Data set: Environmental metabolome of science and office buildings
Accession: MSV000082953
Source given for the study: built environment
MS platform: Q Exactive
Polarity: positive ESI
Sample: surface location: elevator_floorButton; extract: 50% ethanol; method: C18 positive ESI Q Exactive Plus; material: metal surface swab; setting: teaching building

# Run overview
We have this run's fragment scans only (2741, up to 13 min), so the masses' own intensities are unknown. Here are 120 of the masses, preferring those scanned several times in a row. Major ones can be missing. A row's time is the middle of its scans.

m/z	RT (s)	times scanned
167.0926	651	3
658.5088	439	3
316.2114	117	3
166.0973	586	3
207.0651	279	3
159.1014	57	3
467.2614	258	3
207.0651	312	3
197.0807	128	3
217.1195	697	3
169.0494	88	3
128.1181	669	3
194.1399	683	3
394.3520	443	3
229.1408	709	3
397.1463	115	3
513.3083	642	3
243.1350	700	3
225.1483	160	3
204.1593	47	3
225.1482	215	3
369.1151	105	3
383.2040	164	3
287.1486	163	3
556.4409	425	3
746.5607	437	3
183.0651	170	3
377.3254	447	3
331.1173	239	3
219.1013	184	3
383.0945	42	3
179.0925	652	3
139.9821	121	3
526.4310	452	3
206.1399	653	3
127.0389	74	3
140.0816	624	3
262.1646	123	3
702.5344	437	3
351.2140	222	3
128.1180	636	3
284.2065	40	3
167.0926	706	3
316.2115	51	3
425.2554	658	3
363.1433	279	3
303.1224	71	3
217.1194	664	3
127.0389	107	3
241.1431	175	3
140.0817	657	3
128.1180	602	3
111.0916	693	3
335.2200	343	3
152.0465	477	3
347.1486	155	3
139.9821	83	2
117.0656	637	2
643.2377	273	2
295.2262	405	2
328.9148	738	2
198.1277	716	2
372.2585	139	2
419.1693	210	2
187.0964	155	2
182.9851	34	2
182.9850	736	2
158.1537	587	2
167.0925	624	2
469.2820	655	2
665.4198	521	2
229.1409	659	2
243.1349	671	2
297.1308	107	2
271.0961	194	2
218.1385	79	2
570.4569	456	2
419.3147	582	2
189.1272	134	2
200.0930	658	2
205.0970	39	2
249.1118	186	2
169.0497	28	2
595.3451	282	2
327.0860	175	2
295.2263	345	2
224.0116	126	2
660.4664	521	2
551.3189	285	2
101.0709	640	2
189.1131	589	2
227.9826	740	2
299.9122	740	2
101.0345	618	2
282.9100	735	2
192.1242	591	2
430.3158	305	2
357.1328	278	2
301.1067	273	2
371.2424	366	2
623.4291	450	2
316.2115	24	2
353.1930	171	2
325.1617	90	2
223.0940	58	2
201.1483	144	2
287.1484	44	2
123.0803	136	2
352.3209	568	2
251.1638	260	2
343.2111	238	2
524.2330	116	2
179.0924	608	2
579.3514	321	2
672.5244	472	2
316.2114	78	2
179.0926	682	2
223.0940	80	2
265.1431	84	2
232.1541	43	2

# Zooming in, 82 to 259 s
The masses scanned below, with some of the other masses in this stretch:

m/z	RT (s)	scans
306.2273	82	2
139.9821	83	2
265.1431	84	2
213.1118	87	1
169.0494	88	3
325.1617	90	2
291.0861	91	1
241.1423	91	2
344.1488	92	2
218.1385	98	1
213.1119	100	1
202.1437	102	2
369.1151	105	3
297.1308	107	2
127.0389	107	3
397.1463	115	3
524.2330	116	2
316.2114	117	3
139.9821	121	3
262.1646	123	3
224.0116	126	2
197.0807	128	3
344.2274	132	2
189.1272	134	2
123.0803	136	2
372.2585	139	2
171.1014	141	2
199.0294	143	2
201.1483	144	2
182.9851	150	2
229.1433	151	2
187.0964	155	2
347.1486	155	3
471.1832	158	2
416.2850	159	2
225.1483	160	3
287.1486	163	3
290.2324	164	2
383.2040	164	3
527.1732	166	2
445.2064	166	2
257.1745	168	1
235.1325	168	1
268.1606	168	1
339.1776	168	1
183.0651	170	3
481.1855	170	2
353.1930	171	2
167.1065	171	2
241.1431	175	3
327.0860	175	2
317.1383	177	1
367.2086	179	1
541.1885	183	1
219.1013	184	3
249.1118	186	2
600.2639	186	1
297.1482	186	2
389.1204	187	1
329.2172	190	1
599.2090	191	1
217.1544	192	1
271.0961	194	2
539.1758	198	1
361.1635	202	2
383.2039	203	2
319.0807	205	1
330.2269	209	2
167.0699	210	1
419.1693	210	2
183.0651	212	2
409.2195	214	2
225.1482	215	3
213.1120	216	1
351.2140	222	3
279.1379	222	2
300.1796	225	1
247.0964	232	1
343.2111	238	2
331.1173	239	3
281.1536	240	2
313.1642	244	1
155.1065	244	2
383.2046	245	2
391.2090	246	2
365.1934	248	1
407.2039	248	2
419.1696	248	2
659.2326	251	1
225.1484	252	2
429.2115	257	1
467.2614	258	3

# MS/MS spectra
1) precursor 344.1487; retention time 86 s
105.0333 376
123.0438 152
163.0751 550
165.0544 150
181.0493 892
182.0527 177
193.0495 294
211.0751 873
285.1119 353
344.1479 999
C19H22NO5+; most likely C19H18O5 as [M+NH4]+. No structure assigned.
Peak assignments: 344.1479: C19H22NO5+ (precursor); 285.1119: C17H17O4+ (loss of C2H5NO); 211.0751: C14H11O2+ (loss of C5H11NO3); 193.0495: C10H9O4+ (loss of C9H13NO); 181.0493: C9H9O4+ (loss of C10H13NO); 165.0544: C9H9O3+ (loss of C10H13NO2); 163.0751: C10H11O2+ (loss of C9H11NO3); 123.0438: C7H7O2+; 105.0333: C7H5O+

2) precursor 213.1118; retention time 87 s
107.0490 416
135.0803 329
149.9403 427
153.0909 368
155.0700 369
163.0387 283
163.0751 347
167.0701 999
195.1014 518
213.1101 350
C11H17O4+; most likely C11H16O4 as [M+H]+. No structure assigned.
Peak assignments: 213.1101: C11H17O4+ (precursor); 195.1014: C11H15O3+ (loss of H2O); 167.0701: C9H11O3+ (loss of C2H6O); 163.0751: C10H11O2+; 155.0700: C8H11O3+ (loss of C3H6O); 153.0909: C9H13O2+ (loss of C2H4O2); 135.0803: C9H11O+ (loss of C2H6O3); 107.0490: C7H7O+ (loss of C4H10O3)

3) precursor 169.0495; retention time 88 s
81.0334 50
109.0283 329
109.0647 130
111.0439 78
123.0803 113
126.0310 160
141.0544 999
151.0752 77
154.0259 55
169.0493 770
Ion formula C8H9O4+; adduct and structure open.
Peak assignments: 169.0493: C8H9O4+ (precursor); 141.0544: C7H9O3+ (loss of CO); 126.0310: C6H6O3+•; 111.0439: C6H7O2+ (loss of C2H2O2); 109.0283: C6H5O2+ (loss of C2H4O2); 81.0334: C5H5O+ (loss of C3H4O3)

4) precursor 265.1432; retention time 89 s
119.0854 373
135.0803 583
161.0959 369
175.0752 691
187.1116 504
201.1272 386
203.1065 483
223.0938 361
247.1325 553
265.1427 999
Ion formula C15H21O4+; adduct and structure open.
Peak assignments: 265.1427: C15H21O4+ (precursor); 247.1325: C15H19O3+ (loss of H2O); 203.1065: C13H15O2+ (loss of C2H6O2); 201.1272: C14H17O+ (loss of CH2O2 + H2O); 187.1116: C13H15O+ (loss of C2H6O3); 175.0752: C11H11O2+ (loss of C4H10O2); 161.0959: C11H13O+ (loss of C4H8O3); 135.0803: C9H11O+ (loss of C6H10O3); 119.0854: C9H11+ (loss of C6H10O4)

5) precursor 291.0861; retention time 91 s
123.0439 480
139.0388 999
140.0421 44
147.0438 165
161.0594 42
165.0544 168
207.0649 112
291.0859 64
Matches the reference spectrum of epicatechin. Formula C15H14O6, ion [M+H]+, structure Oc1cc(O)c2c(c1)OC(c1ccc(O)c(O)c1)C(O)C2. Ambiguous: 3`,4,4`,5,7-Pentahydroxyflavan (Oc1cc(O)c2c(c1)OC(c1ccc(O)c(O)c1)CC2O) fits too. (Phenylpropanoids and polyketides > Flavonoids).
Peak assignments: 291.0859: C15H15O6+ (precursor); 207.0649: C11H11O4+ (loss of C4H4O2); 165.0544: C9H9O3+ (loss of C6H6O3); 161.0594: C10H9O2+ (loss of C5H6O4); 147.0438: C9H7O2+ (loss of C6H8O4); 139.0388: C7H7O3+ (loss of C8H8O3); 123.0439: C7H7O2+ (loss of C8H8O4)

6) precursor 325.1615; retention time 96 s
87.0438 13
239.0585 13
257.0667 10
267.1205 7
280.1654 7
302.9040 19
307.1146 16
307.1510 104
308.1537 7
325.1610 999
C15H26NaO6+; most likely C15H26O6 as [M+Na]+. No structure assigned.
Peak assignments: 325.1610: C15H26NaO6+ (precursor); 307.1510: C15H24NaO5+ (loss of H2O); 267.1205: C12H20NaO5+ (loss of C3H6O); 87.0438: C4H7O2+

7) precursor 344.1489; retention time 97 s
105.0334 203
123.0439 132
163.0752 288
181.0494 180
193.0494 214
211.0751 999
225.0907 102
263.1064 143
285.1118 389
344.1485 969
Tentative composition C19H22NO5+.
Peak assignments: 344.1485: C19H22NO5+ (precursor); 285.1118: C17H17O4+ (loss of C2H5NO); 263.1064: C18H15O2+; 225.0907: C15H13O2+ (loss of C4H9NO3); 211.0751: C14H11O2+ (loss of C5H11NO3); 193.0494: C10H9O4+ (loss of C9H13NO); 181.0494: C9H9O4+ (loss of C10H13NO); 163.0752: C10H11O2+ (loss of C9H11NO3); 123.0439: C7H7O2+; 105.0334: C7H5O+

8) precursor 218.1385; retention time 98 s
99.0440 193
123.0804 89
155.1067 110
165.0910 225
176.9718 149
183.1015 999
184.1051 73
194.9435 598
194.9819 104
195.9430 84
C10H20NO4+; most likely C10H16O4 as [M+NH4]+. No structure assigned.
Peak assignments: 183.1015: C10H15O3+ (loss of H2O + NH3); 165.0910: C10H13O2+ (loss of 2 H2O + NH3); 155.1067: C9H15O2+ (loss of CH5NO2); 123.0804: C8H11O+; 99.0440: C5H7O2+ (loss of C5H13NO2)

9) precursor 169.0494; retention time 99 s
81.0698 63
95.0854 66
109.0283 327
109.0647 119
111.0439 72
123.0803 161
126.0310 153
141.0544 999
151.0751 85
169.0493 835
Ion formula C8H9O4+; adduct and structure open.
Peak assignments: 169.0493: C8H9O4+ (precursor); 141.0544: C7H9O3+ (loss of CO); 126.0310: C6H6O3+•; 111.0439: C6H7O2+ (loss of C2H2O2); 109.0283: C6H5O2+ (loss of C2H4O2); 81.0698: C6H9+ (loss of C2O4)

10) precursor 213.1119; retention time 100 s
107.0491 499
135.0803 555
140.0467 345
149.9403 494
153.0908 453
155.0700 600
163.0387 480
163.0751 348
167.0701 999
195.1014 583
Ion formula C11H17O4+; adduct and structure open.
Peak assignments: 195.1014: C11H15O3+ (loss of H2O); 167.0701: C9H11O3+ (loss of C2H6O); 163.0751: C10H11O2+; 155.0700: C8H11O3+ (loss of C3H6O); 153.0908: C9H13O2+ (loss of C2H4O2); 140.0467: C7H8O3+•; 135.0803: C9H11O+ (loss of C2H6O3); 107.0491: C7H7O+ (loss of C4H10O3)

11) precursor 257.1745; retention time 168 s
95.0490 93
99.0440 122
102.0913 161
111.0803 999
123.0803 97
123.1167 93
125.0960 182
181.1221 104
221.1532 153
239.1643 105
Ion formula C14H25O4+; adduct and structure open.
Peak assignments: 239.1643: C14H23O3+ (loss of H2O); 221.1532: C14H21O2+ (loss of 2 H2O); 181.1221: C11H17O2+ (loss of C3H8O2); 123.1167: C9H15+ (loss of C5H10O4); 123.0803: C8H11O+ (loss of C6H14O3); 111.0803: C7H11O+ (loss of C7H14O3); 99.0440: C5H7O2+ (loss of C9H18O2); 95.0490: C6H7O+ (loss of C8H18O3)

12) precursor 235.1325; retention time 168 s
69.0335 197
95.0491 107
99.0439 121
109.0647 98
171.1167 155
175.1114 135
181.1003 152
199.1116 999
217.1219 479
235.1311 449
Ion formula C14H19O3+; adduct and structure open.
Peak assignments: 235.1311: C14H19O3+ (precursor); 217.1219: C14H17O2+ (loss of H2O); 199.1116: C14H15O+ (loss of 2 H2O); 181.1003: C14H13+ (loss of 3 H2O); 175.1114: C12H15O+ (loss of C2H4O2); 171.1167: C13H15+ (loss of CH2O2 + H2O); 109.0647: C7H9O+ (loss of C7H10O2); 99.0439: C5H7O2+ (loss of C9H12O); 95.0491: C6H7O+ (loss of C8H12O2); 69.0335: C4H5O+ (loss of C10H14O2)

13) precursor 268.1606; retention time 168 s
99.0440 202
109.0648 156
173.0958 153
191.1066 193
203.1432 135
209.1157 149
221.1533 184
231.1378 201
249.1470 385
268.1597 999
No confident match or formula.

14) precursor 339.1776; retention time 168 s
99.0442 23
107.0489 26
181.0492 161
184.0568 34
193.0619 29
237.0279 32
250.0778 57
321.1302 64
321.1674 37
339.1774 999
C16H28NaO6+; most likely C16H28O6 as [M+Na]+. No structure assigned.
Candidates for C16H28O6 [M+Na]+, with the chance of each: CCCC(O)CC1CC(O)C=CC(O)C(O)C(C)(C)C(=O)O1, p=0.13; something else, p=0.87
Peak assignments: 339.1774: C16H28NaO6+ (precursor); 321.1674: C16H26NaO5+ (loss of H2O); 181.0492: C9H9O4+; 107.0489: C7H7O+; 99.0442: C5H7O2+

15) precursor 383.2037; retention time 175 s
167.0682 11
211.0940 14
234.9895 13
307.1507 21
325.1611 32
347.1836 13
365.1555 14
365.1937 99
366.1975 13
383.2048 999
C18H32NaO7+; most likely C18H32O7 as [M+Na]+. No structure assigned.
Peak assignments: 383.2048: C18H32NaO7+ (precursor); 365.1937: C18H30NaO6+ (loss of H2O); 325.1611: C15H26NaO6+ (loss of C3H6O); 307.1507: C15H24NaO5+ (loss of C3H8O2); 211.0940: C9H16NaO4+ (loss of C9H16O3); 167.0682: C7H12NaO3+

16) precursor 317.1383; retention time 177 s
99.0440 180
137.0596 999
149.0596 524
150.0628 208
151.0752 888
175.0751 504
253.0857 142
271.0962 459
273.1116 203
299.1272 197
Ion formula C18H21O5+; adduct and structure open.
Peak assignments: 299.1272: C18H19O4+ (loss of H2O); 273.1116: C16H17O4+ (loss of C2H4O); 271.0962: C16H15O4+ (loss of C2H6O); 253.0857: C16H13O3+; 175.0751: C11H11O2+ (loss of C7H10O3); 151.0752: C9H11O2+ (loss of C9H10O3); 149.0596: C9H9O2+ (loss of C9H12O3); 137.0596: C8H9O2+ (loss of C10H12O3); 99.0440: C5H7O2+

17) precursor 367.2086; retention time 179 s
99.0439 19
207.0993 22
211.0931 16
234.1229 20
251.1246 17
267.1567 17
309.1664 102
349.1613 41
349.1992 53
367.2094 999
C18H32NaO6+; most likely C18H32O6 as [M+Na]+. No structure assigned.
Peak assignments: 367.2094: C18H32NaO6+ (precursor); 349.1992: C18H30NaO5+ (loss of H2O); 309.1664: C15H26NaO5+ (loss of C3H6O); 267.1567: C13H24NaO4+ (loss of C5H8O2); 251.1246: C12H20NaO4+ (loss of C6H12O2); 211.0931: C9H16NaO4+ (loss of C9H16O2); 207.0993: C10H16NaO3+ (loss of C8H16O3); 99.0439: C5H7O2+

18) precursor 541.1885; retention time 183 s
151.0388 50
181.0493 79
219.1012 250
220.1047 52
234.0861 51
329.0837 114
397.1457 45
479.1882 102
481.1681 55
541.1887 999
C23H34NaO13+; most likely C23H34O13 as [M+Na]+. No structure assigned. Class: Saccharolipids.
Peak assignments: 541.1887: C23H34NaO13+ (precursor); 481.1681: C21H30NaO11+ (loss of C2H4O2); 479.1882: C22H32NaO10+ (loss of CH2O3); 397.1457: C17H26NaO9+ (loss of C6H8O4); 329.0837: C12H18NaO9+; 234.0861: C11H15NaO4+•; 219.1012: C13H15O3+; 181.0493: C9H9O4+; 151.0388: C8H7O3+

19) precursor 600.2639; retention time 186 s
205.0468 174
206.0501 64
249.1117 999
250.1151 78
[M+NH4]+ of Lyoniresinol 9'-glucoside (C28H38O13); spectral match. COc1cc(C2c3c(cc(OC)c(O)c3OC)CC(CO)C2COC2OC(CO)C(O)C(O)C2O)cc(OC)c1O The spectrum does not separate it from COc1cc(C2c3cc(OC)c(OC4OC(CO)C(O)C(O)C4O)c(OC)c3CC(CO)C2CO)cc(OC)c1O. (Lignans, neolignans and related compounds / Lignan glycosides).
Peak assignments: 249.1117: C14H17O4+

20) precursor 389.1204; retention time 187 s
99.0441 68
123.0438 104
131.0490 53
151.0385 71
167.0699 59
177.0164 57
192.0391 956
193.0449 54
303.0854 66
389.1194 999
Small ions: 123.0438 C7H7O2+, 99.0441 C5H7O2+.

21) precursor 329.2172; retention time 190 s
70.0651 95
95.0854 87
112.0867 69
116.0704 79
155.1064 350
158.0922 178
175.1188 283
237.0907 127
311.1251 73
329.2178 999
C15H29N4O4+; most likely C15H28N4O4 as [M+H]+. No structure assigned. Class: Carboxylic acids and derivatives.
Peak assignments: 329.2178: C15H29N4O4+ (precursor); 175.1188: C6H15N4O2+ (loss of C9H14O2); 158.0922: C6H12N3O2+ (loss of C9H17NO2); 155.1064: C9H15O2+ (loss of C6H14N4O2); 116.0704: C5H10NO2+; 112.0867: C5H10N3+; 95.0854: C7H11+; 70.0651: C4H8N+

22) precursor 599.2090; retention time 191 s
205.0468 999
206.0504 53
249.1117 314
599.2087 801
C29H36NaO12+; most likely C29H36O12 as [M+Na]+. No structure assigned.
Peak assignments: 599.2087: C29H36NaO12+ (precursor); 249.1117: C14H17O4+; 205.0468: C9H10NaO4+

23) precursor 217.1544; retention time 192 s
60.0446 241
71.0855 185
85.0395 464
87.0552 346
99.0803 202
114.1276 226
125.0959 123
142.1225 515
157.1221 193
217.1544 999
Level 3: related to the [M+NH4]+ ion of prima-1, O=C1C2CCN(CC2)C1(CO)CO, with +CH2 (+14.0157 Da). That gives C10H17NO3 ([M+NH4]+). Probably one more CH2 (methylated form or homolog); the site is not known. Treat the relationship as a lead only.
Peak assignments: 217.1544: C10H21N2O3+ (precursor); 157.1221: C9H17O2+ (loss of CH4N2O); 142.1225: C8H16NO+ (loss of C2H5NO2); 114.1276: C7H16N+ (loss of C3H5NO3); 99.0803: C6H11O+ (loss of C4H10N2O2); 87.0552: C3H7N2O+ (loss of C7H14O2); 85.0395: C3H5N2O+ (loss of C7H16O2); 71.0855: C5H11+ (loss of C5H10N2O3); 60.0446: C2H6NO+ (loss of C8H15NO2)

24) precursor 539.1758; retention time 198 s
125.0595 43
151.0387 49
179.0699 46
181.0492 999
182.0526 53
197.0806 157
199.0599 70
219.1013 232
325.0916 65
Ion formula C25H31O13+; adduct and structure open. Class: Tannins.
Peak assignments: 325.0916: C15H17O8+; 219.1013: C13H15O3+; 199.0599: C9H11O5+; 197.0806: C10H13O4+; 181.0492: C9H9O4+; 179.0699: C10H11O3+; 151.0387: C8H7O3+; 125.0595: C7H9O2+

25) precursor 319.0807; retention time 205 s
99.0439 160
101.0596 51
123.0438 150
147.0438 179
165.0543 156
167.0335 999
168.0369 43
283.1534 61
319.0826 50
C16H15O7+; most likely C16H14O7 as [M+H]+. No structure assigned. Class: Flavonoids.
Candidates for C16H14O7 [M+H]+, with the chance of each: O=Cc1c(O)cc(O)c2c1OC(c1ccc(O)c(O)c1)C(O)C2, p=0.09; O=Cc1c(O)cc2c(c1O)CC(O)C(c1ccc(O)c(O)c1)O2, p=0.08; something else, p=0.83
Peak assignments: 319.0826: C16H15O7+ (precursor); 167.0335: C8H7O4+ (loss of C8H8O3); 165.0543: C9H9O3+ (loss of C7H6O4); 147.0438: C9H7O2+ (loss of C7H8O5); 123.0438: C7H7O2+ (loss of C9H8O5); 101.0596: C5H9O2+; 99.0439: C5H7O2+

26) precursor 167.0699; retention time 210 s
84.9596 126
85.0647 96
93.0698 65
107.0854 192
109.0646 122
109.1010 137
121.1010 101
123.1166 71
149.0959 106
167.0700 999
Ion formula C9H11O3+; adduct and structure open. May be an in-source fragment.
Peak assignments: 167.0700: C9H11O3+ (precursor); 109.0646: C7H9O+ (loss of C2H2O2); 93.0698: C7H9+ (loss of C2H2O3); 85.0647: C5H9O+ (loss of C4H2O2)

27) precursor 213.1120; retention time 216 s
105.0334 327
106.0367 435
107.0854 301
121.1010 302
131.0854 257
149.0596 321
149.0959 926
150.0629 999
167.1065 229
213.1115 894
C11H17O4+; most likely C11H16O4 as [M+H]+. No structure assigned.
Peak assignments: 213.1115: C11H17O4+ (precursor); 167.1065: C10H15O2+ (loss of CH2O2); 149.0959: C10H13O+ (loss of CH2O2 + H2O); 149.0596: C9H9O2+; 131.0854: C10H11+; 121.1010: C9H13+ (loss of C2H4O4); 107.0854: C8H11+ (loss of C3H6O4); 105.0334: C7H5O+

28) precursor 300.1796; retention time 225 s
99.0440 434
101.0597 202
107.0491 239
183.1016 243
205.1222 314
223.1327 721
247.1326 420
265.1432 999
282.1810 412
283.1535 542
C15H26NO5+; most likely C15H22O5 as [M+NH4]+. No structure assigned.
Peak assignments: 283.1535: C15H23O5+ (loss of NH3); 265.1432: C15H21O4+ (loss of H2O + NH3); 247.1326: C15H19O3+ (loss of 2 H2O + NH3); 223.1327: C13H19O3+ (loss of C2H7NO2); 205.1222: C13H17O2+; 183.1016: C10H15O3+ (loss of C5H11NO2); 107.0491: C7H7O+ (loss of C8H19NO4); 101.0597: C5H9O2+ (loss of C10H17NO3); 99.0440: C5H7O2+

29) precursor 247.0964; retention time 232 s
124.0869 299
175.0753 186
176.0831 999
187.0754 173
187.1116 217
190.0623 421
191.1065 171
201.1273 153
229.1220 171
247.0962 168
Ion formula C14H15O4+; adduct and structure open.
Peak assignments: 247.0962: C14H15O4+ (precursor); 191.1065: C12H15O2+ (loss of C2O2); 190.0623: C11H10O3+•; 187.0754: C12H11O2+ (loss of C2H4O2); 176.0831: C11H12O2+•; 175.0753: C11H11O2+ (loss of C3H4O2)

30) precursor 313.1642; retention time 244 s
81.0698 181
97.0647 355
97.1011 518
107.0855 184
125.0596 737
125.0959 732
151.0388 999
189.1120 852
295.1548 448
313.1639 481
C16H25O6+; most likely C16H24O6 as [M+H]+. No structure assigned.
Peak assignments: 313.1639: C16H25O6+ (precursor); 189.1120: C9H17O4+ (loss of C7H8O2); 151.0388: C8H7O3+ (loss of C8H18O3); 125.0596: C7H9O2+ (loss of C9H16O4); 107.0855: C8H11+; 97.1011: C7H13+; 97.0647: C6H9O+; 81.0698: C6H9+

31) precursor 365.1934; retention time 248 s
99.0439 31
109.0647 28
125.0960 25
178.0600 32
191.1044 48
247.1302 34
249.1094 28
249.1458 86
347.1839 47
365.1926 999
C18H30NaO6+; most likely C18H30O6 as [M+Na]+. No structure assigned.
Peak assignments: 365.1926: C18H30NaO6+ (precursor); 249.1458: C13H22NaO3+ (loss of C5H8O3); 249.1094: C12H18NaO4+ (loss of C6H12O2); 247.1302: C13H20NaO3+ (loss of C5H10O3); 191.1044: C10H16NaO2+ (loss of C8H14O4); 109.0647: C7H9O+; 99.0439: C5H7O2+

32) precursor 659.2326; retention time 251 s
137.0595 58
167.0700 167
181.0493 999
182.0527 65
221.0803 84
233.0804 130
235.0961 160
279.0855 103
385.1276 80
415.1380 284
C33H39O14+; most likely C33H38O14 as [M+H]+. No structure assigned. Class: Furanoid lignans.
Peak assignments: 415.1380: C22H23O8+; 385.1276: C21H21O7+; 279.0855: C14H15O6+; 235.0961: C13H15O4+; 233.0804: C13H13O4+; 221.0803: C12H13O4+; 181.0493: C9H9O4+; 167.0700: C9H11O3+; 137.0595: C8H9O2+

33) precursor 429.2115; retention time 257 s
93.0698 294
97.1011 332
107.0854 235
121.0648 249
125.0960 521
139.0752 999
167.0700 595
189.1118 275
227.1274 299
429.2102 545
Ion formula C21H33O9+; adduct and structure open.
Peak assignments: 429.2102: C21H33O9+ (precursor); 227.1274: C12H19O4+; 189.1118: C9H17O4+; 167.0700: C9H11O3+; 139.0752: C8H11O2+; 121.0648: C8H9O+; 107.0854: C8H11+; 97.1011: C7H13+; 93.0698: C7H9+

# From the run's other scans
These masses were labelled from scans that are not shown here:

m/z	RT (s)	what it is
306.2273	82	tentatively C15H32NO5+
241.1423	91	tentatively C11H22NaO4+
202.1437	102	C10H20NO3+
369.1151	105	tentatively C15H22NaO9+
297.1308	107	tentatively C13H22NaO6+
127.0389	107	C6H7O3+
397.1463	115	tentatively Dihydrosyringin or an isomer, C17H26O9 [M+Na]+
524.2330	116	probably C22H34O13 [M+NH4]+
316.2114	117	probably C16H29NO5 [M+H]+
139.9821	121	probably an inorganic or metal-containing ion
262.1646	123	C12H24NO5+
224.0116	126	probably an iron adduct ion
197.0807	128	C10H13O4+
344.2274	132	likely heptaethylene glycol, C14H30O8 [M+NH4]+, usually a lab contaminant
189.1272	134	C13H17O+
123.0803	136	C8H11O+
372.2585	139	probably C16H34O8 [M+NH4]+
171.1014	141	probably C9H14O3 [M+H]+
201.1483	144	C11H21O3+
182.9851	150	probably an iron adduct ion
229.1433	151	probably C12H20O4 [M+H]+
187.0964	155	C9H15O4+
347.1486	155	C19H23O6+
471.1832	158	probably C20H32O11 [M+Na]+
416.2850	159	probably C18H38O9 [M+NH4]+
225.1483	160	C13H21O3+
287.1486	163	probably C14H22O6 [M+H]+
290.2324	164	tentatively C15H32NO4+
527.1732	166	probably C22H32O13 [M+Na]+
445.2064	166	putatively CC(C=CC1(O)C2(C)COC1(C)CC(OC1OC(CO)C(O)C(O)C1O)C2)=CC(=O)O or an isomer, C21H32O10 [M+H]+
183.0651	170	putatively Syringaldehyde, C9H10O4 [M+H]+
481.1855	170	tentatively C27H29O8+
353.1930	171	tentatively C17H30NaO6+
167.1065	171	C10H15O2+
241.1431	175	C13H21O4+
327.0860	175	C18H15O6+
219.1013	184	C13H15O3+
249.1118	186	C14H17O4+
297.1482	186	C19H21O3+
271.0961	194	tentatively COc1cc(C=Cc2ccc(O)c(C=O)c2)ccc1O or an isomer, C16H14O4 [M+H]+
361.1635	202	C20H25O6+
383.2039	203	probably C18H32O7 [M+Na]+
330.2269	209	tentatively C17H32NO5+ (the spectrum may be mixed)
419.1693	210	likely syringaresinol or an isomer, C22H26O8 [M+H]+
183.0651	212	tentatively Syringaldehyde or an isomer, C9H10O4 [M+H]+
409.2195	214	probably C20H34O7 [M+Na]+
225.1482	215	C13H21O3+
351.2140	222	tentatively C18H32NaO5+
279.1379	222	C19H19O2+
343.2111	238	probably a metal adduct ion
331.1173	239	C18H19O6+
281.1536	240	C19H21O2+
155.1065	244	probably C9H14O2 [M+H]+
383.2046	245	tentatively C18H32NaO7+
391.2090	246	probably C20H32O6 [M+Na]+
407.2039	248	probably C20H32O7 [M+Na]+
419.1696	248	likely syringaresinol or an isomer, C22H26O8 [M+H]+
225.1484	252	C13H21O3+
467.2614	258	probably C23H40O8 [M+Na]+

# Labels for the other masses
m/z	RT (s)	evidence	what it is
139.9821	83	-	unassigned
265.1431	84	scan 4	C15H21O4+
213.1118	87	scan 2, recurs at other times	probably C11H16O4 [M+H]+ (perhaps background, or a peak's tail)
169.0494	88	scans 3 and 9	C8H9O4+
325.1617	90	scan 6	probably C15H26O6 [M+Na]+
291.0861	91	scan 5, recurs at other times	putatively epicatechin or an isomer, C15H14O6 [M+H]+ (perhaps background, or a peak's tail)
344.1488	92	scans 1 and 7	probably C19H18O5 [M+NH4]+
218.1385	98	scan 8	probably C10H16O4 [M+NH4]+
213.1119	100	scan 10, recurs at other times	C11H17O4+ (perhaps background, or a peak's tail)
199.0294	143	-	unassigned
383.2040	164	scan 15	probably C18H32O7 [M+Na]+
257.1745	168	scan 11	C14H25O4+
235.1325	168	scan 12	C14H19O3+
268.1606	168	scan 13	unassigned
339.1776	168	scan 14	probably C16H28O6 [M+Na]+
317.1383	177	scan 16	C18H21O5+
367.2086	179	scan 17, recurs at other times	probably C18H32O6 [M+Na]+ (perhaps background, or a peak's tail)
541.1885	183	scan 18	probably C23H34O13 [M+Na]+
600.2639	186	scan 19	putatively Lyoniresinol 9'-glucoside or an isomer, C28H38O13 [M+NH4]+
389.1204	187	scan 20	unassigned
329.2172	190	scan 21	probably C15H28N4O4 [M+H]+
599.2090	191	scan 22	probably C29H36O12 [M+Na]+
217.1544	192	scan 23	probably C10H17NO3 [M+NH4]+
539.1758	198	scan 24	C25H31O13+
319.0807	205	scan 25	probably C16H14O7 [M+H]+
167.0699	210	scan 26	C9H11O3+
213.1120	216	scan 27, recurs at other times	probably C11H16O4 [M+H]+ (perhaps background, or a peak's tail)
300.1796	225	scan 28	probably C15H22O5 [M+NH4]+
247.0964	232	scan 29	C14H15O4+
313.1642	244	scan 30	probably C16H24O6 [M+H]+
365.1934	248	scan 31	probably C18H30O6 [M+Na]+
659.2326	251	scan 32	probably C33H38O14 [M+H]+
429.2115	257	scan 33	C21H33O9+